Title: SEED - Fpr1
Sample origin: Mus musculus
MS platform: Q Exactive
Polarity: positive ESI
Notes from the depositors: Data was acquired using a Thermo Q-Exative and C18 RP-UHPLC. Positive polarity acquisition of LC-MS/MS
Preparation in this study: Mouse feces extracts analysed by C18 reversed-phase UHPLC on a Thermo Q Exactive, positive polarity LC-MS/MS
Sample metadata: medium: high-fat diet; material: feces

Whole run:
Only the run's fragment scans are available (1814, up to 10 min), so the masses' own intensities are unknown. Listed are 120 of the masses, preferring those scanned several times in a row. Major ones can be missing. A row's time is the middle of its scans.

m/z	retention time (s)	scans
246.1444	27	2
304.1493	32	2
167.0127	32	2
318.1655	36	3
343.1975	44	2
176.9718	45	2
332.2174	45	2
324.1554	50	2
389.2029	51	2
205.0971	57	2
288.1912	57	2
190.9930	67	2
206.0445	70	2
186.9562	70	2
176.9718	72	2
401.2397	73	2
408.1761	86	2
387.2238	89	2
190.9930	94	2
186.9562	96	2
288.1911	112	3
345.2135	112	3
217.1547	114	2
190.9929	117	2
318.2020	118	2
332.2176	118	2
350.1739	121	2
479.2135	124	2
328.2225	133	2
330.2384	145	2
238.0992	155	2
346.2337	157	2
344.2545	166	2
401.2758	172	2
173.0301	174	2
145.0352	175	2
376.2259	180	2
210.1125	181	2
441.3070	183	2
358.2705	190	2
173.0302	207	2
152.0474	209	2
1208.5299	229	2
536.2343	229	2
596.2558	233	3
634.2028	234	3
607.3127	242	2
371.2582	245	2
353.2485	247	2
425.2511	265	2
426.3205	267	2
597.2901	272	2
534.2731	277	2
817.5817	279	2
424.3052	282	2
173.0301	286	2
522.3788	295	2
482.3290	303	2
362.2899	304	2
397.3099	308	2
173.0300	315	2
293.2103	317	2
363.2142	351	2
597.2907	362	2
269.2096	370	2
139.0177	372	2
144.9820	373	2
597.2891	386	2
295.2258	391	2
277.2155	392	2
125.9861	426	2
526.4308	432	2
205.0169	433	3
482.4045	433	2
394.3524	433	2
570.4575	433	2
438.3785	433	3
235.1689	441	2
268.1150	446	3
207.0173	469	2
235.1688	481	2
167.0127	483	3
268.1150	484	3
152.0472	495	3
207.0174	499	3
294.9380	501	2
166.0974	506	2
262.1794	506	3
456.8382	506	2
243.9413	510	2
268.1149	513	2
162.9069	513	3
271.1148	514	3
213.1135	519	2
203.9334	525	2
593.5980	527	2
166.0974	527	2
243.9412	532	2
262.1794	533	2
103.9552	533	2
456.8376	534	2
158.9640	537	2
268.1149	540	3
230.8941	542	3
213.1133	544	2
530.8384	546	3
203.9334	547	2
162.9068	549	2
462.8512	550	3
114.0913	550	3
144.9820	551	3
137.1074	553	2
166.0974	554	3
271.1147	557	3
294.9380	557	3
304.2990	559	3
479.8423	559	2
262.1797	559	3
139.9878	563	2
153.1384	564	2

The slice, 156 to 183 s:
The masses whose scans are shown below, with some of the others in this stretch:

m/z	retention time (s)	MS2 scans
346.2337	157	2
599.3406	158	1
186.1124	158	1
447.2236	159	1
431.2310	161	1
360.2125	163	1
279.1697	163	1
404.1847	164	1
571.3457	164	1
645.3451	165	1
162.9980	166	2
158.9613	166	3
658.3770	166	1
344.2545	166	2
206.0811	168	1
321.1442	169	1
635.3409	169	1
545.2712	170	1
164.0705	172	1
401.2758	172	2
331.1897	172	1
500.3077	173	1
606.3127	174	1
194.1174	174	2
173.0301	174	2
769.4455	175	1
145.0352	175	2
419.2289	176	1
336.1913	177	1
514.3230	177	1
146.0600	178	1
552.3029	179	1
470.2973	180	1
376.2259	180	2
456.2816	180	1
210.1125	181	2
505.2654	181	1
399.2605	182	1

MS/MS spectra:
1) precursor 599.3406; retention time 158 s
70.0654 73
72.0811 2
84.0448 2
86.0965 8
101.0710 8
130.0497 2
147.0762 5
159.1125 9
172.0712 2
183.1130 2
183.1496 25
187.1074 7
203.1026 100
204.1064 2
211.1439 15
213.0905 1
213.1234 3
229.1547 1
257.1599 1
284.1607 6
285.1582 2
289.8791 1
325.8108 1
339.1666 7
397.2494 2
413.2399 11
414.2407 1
Formula candidates: C27H47N6O9+, score 0.12. Fragments with one fitting formula: 147.0762 C5H11N2O3+, 101.0710 C4H9N2O+, 86.0965 C5H12N+, 70.0654 C4H8N+. Commonly read as 70.0654 (proline immonium), though other structures fit.

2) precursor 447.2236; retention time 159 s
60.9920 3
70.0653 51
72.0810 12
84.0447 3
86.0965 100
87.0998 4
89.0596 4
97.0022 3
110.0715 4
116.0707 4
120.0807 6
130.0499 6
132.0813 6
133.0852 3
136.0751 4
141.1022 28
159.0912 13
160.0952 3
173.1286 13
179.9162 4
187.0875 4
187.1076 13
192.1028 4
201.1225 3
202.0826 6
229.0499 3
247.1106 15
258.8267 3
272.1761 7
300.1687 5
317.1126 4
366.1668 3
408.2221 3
Tentatively CCC(C)C(N)C(=O)NC(Cc1c[nH]c2ccccc12)C(=O)NC(CCC(=O)O)C(=O)O or a related isomer (C22H30N4O6, [M+H]+). (p = 0.52). Class: Polypeptides.
Candidates for C22H30N4O6 [M+H]+, with the chance of each: CCC(C)C(N)C(=O)NC(Cc1c[nH]c2ccccc12)C(=O)NC(CCC(=O)O)C(=O)O, p=32% | CC(C)CC(N)C(=O)NC(Cc1c[nH]c2ccccc12)C(=O)NC(CCC(=O)O)C(=O)O, p=5% | other, p=63%
Fragment ions: m/z 70.0653 C4H8N+ | m/z 72.0810 C4H10N+ | m/z 86.0965 C5H12N+ | m/z 116.0707 C5H10NO2+ | m/z 120.0807 C8H10N+ | m/z 130.0499 C5H8NO3+ | m/z 132.0813 C9H10N+ | m/z 136.0751 C8H10NO+ | m/z 141.1022 C7H13N2O+ | m/z 159.0912 C10H11N2+ | m/z 173.1286 C8H17N2O2+ | m/z 187.0875 C11H11N2O+ | m/z 187.1076 C8H15N2O3+ | m/z 202.0826 C7H12N3O4+ | m/z 272.1761 C16H22N3O+ (C6H9NO5 lost) | m/z 317.1126 C16H17N2O5+ (C6H14N2O lost)

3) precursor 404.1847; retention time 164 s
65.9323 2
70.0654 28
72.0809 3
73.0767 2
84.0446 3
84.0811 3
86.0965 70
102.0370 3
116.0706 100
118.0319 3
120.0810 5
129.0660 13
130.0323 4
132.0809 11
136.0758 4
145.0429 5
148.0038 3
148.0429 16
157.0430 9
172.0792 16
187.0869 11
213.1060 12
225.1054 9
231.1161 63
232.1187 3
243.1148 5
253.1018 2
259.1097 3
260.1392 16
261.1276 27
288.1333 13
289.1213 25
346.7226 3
Ion C17H30N3O6S+, likely [M+H]+ of C17H29N3O6S; structure open. (p = 0.78). Class: Carboxylic acids and derivatives.
Fragment ions: m/z 70.0654 C4H8N+ | m/z 86.0965 C5H12N+ | m/z 116.0706 C5H10NO2+ | m/z 120.0810 C8H10N+ | m/z 129.0660 C5H9N2O2+ | m/z 132.0809 C9H10N+ | m/z 136.0758 C8H10NO+ | m/z 145.0429 C5H9N2OS+ | m/z 148.0429 C5H10NO2S+ | m/z 157.0430 C6H9N2OS+ | m/z 172.0792 C8H14NOS+ | m/z 187.0869 C11H11N2O+ | m/z 213.1060 C10H17N2OS+ (C7H13NO5 lost) | m/z 225.1054 C11H17N2OS+ (C6H13NO5 lost) | m/z 231.1161 C10H19N2O2S+ (C7H11NO4 lost) | m/z 260.1392 C14H18N3O2+ | m/z 261.1276 C11H21N2O3S+ (C6H9NO3 lost) | m/z 288.1333 C15H18N3O3+ | m/z 289.1213 C12H21N2O4S+ (C5H9NO2 lost)

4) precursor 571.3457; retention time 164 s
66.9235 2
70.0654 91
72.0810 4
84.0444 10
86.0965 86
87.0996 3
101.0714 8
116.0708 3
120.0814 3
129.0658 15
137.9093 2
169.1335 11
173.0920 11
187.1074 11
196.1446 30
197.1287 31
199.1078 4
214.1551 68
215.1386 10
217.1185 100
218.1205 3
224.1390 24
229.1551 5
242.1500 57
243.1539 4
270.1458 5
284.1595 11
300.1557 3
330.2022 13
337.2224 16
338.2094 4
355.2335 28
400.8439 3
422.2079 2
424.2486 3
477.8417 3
Formula candidates: C26H47N6O8+, score 0.13. Fragments with one fitting formula: 173.0920 C7H13N2O3+, 169.1335 C9H17N2O+, 129.0658 C5H9N2O2+, 101.0714 C4H9N2O+, 86.0965 C5H12N+, 84.0444 C4H6NO+, 70.0654 C4H8N+. Commonly read as 86.0965 (leucine or isoleucine immonium), 70.0654 (proline immonium), though other structures fit.

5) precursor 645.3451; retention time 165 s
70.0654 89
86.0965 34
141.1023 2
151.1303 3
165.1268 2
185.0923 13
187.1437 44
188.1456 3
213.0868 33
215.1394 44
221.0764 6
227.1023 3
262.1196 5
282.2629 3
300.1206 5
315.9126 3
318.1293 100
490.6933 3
Fragments with one fitting formula: 86.0965 C5H12N+, 70.0654 C4H8N+. Commonly read as 86.0965 (leucine or isoleucine immonium), 70.0654 (proline immonium), though other structures fit.

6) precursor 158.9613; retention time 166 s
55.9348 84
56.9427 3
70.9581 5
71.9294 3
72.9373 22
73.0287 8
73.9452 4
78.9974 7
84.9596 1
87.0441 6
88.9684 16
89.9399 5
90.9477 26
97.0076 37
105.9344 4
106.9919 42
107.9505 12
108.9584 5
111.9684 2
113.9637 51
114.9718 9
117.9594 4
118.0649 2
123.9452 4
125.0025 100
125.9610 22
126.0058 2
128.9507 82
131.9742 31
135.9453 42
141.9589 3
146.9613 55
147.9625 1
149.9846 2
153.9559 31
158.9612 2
Likely salt cluster ion. (p = 0.80)

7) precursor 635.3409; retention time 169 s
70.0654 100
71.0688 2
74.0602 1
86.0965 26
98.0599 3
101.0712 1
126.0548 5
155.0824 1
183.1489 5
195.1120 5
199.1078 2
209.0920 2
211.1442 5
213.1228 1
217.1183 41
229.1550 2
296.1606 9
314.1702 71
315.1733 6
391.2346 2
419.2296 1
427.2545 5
Ion C30H47N6O9+, likely [M+H]+ of C30H46N6O9; structure open. (p = 0.79).
Candidates for C30H46N6O9 [M+H]+, with the chance of each: CC(C)CC(NC(=O)C1CCCN1C(=O)C1CCC(=O)N1)C(=O)N1CCCC1C(=O)N1CCCC1C(=O)NC(C(=O)O)C(C)O (in silico), p=12% | other, p=88%
Fragment ions: m/z 70.0654 C4H8N+ | m/z 86.0965 C5H12N+ | m/z 126.0548 C6H8NO2+ | m/z 183.1489 C10H19N2O+ | m/z 195.1120 C10H15N2O2+ | m/z 211.1442 C11H19N2O2+ | m/z 217.1183 C9H17N2O4+ | m/z 296.1606 C14H22N3O4+ | m/z 314.1702 C14H24N3O5+ | m/z 427.2545 C20H35N4O6+

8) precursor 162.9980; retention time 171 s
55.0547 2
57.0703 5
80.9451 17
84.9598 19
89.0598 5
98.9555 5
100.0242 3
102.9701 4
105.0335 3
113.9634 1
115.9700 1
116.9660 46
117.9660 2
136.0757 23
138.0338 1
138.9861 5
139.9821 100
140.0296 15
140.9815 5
Likely inorganic or metal-containing ion. (p = 0.80)

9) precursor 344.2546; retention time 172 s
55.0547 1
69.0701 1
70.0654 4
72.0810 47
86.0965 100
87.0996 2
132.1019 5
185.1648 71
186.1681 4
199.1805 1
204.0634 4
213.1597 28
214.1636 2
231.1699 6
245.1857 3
Ion C17H34N3O4+, likely [M+H]+ of C17H33N3O4; structure open. (p = 0.99). Class: Polypeptides.
Candidates for C17H33N3O4 [M+H]+, with the chance of each: Val-Ile-Ile, CCC(C)C(NC(=O)C(NC(=O)C(N)C(C)C)C(C)CC)C(=O)O, p=6% | Val-Ile-Leu, CCC(C)C(NC(=O)C(N)C(C)C)C(=O)NC(CC(C)C)C(=O)O, p=4% | Val-Leu-Ile, CCC(C)C(NC(=O)C(CC(C)C)NC(=O)C(N)C(C)C)C(=O)O, p=3% | other, p=87%
Fragment ions: m/z 72.0810 C4H10N+ | m/z 86.0965 C5H12N+ | m/z 132.1019 C6H14NO2+ | m/z 185.1648 C10H21N2O+ (C7H13NO3 lost) | m/z 213.1597 C11H21N2O2+ (C6H13NO2 lost) | m/z 231.1699 C11H23N2O3+ (C6H11NO lost)

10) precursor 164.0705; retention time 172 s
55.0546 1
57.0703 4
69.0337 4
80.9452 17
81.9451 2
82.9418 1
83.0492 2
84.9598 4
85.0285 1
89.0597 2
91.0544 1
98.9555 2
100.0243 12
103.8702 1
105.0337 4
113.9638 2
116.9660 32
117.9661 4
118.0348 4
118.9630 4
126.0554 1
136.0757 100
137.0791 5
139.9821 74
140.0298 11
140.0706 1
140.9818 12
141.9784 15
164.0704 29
Ion formula C9H10NO2+; adduct and structure open. This ion alone may not settle the call. Some main peaks are unassigned, so the spectrum may be mixed.

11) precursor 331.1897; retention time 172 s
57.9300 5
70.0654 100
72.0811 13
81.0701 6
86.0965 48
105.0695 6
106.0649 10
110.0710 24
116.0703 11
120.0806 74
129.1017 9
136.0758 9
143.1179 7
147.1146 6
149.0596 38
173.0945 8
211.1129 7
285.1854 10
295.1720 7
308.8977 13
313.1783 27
Losses from the precursor: H2O to 313.1783, CH2O2 to 285.1854. Fragments with one fitting formula: 143.1179 C7H15N2O+, 136.0758 C8H10NO+, 120.0806 C8H10N+, 116.0703 C5H10NO2+, 110.0710 C5H8N3+, 106.0649 C7H8N+, 105.0695 C8H9+, 86.0965 C5H12N+, 81.0701 C6H9+, 72.0811 C4H10N+, 70.0654 C4H8N+. Commonly read as 120.0806 (phenylalanine immonium), 110.0710 (histidine immonium), 86.0965 (leucine or isoleucine immonium), though other structures fit.

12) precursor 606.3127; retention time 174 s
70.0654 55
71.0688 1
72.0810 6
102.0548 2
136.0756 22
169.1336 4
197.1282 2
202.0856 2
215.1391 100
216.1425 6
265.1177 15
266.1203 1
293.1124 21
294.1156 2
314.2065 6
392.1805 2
Ion formula C29H44N5O9+; adduct and structure open. (p = 0.98). Class: Polypeptides.
Fragment ions: m/z 70.0654 C4H8N+ | m/z 72.0810 C4H10N+ | m/z 136.0756 C8H10NO+ | m/z 169.1336 C9H17N2O+ | m/z 215.1391 C10H19N2O3+ | m/z 265.1177 C13H17N2O4+ | m/z 293.1124 C14H17N2O5+ | m/z 314.2065 C15H28N3O4+

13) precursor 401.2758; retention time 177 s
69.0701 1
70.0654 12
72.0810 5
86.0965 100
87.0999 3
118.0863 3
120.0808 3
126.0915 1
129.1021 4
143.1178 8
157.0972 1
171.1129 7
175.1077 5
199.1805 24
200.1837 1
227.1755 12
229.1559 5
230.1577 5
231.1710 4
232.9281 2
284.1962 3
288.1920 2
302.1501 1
Ion C19H37N4O5+, likely [M+H]+ of C19H36N4O5; structure open. (p = 0.98). Class: Polypeptides.
Fragment ions: m/z 70.0654 C4H8N+ | m/z 72.0810 C4H10N+ | m/z 86.0965 C5H12N+ | m/z 143.1178 C7H15N2O+ | m/z 171.1129 C8H15N2O2+ | m/z 175.1077 C7H15N2O3+ | m/z 199.1805 C11H23N2O+ | m/z 227.1755 C12H23N2O2+ (C7H14N2O3 lost) | m/z 231.1710 C11H23N2O3+ (C8H14N2O2 lost)

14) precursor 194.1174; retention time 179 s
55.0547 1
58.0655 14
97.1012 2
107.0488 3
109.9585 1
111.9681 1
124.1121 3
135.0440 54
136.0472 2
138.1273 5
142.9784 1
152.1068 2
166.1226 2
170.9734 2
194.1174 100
[M]+ of C11H16NO2; best candidate, uncertain: (4-carboxyphenyl)methyl-trimethylazanium, C[N+](C)(C)Cc1ccc(C(=O)O)cc1. (p = 0.56).
Candidates for C11H16NO2 [M]+, with the chance of each: (4-carboxyphenyl)methyl-trimethylazanium, C[N+](C)(C)Cc1ccc(C(=O)O)cc1, p=56% | (3-carboxyphenyl)methyl-trimethylazanium, C[N+](C)(C)Cc1cccc(C(=O)O)c1, p=6% | other, p=38%
Fragment ions: m/z 58.0655 C3H8N+ (C8H8O2 lost) | m/z 107.0488 C7H7O+ (C4H9NO lost) | m/z 124.1121 C8H14N+ (C3H2O2 lost) | m/z 135.0440 C8H7O2+ (C3H9N lost) | m/z 138.1273 C9H16N+ (C2O2 lost) | m/z 166.1226 C10H16NO+ (CO lost) | m/z 194.1174 C11H16NO2+ precursor

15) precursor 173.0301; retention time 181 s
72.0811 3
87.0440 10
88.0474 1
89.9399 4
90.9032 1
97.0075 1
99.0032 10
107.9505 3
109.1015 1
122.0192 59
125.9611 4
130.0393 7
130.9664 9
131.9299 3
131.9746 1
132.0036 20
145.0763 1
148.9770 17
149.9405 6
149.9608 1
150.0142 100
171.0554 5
Likely inorganic or metal-containing ion. This scan alone may not settle the call. (p = 0.78)

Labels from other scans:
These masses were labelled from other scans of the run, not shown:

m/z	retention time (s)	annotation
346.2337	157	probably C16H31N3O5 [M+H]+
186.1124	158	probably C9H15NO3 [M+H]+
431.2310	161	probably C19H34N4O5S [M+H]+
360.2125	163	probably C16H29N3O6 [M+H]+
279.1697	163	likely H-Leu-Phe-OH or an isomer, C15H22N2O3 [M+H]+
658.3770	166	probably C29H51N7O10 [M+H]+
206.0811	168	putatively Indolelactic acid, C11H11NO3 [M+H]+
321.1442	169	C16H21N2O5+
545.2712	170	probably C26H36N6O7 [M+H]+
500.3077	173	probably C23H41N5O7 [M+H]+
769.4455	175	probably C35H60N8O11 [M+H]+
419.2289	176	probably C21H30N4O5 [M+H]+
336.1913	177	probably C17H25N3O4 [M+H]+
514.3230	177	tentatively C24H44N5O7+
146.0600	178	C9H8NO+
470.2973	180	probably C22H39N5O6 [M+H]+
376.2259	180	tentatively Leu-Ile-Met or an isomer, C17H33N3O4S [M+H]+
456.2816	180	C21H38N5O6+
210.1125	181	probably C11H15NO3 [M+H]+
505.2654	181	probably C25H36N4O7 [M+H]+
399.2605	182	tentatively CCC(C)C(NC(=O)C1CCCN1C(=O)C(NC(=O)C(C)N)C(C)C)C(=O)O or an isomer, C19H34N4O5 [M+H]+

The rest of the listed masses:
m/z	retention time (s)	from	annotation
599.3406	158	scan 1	unlabelled
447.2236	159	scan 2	tentatively CCC(C)C(N)C(=O)NC(Cc1c[nH]c2ccccc12)C(=O)NC(CCC(=O)O)C(=O)O or an isomer, C22H30N4O6 [M+H]+
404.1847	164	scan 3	probably C17H29N3O6S [M+H]+
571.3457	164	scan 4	unlabelled
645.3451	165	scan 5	unlabelled
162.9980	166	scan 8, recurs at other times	probably an inorganic or metal-containing ion (perhaps background, or a peak's tail)
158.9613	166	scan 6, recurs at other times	probably a salt cluster ion (perhaps background, or a peak's tail)
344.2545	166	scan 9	probably C17H33N3O4 [M+H]+
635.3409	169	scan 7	probably C30H46N6O9 [M+H]+
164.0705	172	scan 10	probably C9H10NO2+ (the spectrum may be mixed)
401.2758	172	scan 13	probably C19H36N4O5 [M+H]+
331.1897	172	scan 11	unlabelled
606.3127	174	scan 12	C29H44N5O9+
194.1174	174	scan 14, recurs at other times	tentatively (4-carboxyphenyl)methyl-trimethylazanium, C11H16NO2 [M]+, usually a lab contaminant (perhaps background, or a peak's tail)
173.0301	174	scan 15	probably an inorganic or metal-containing ion
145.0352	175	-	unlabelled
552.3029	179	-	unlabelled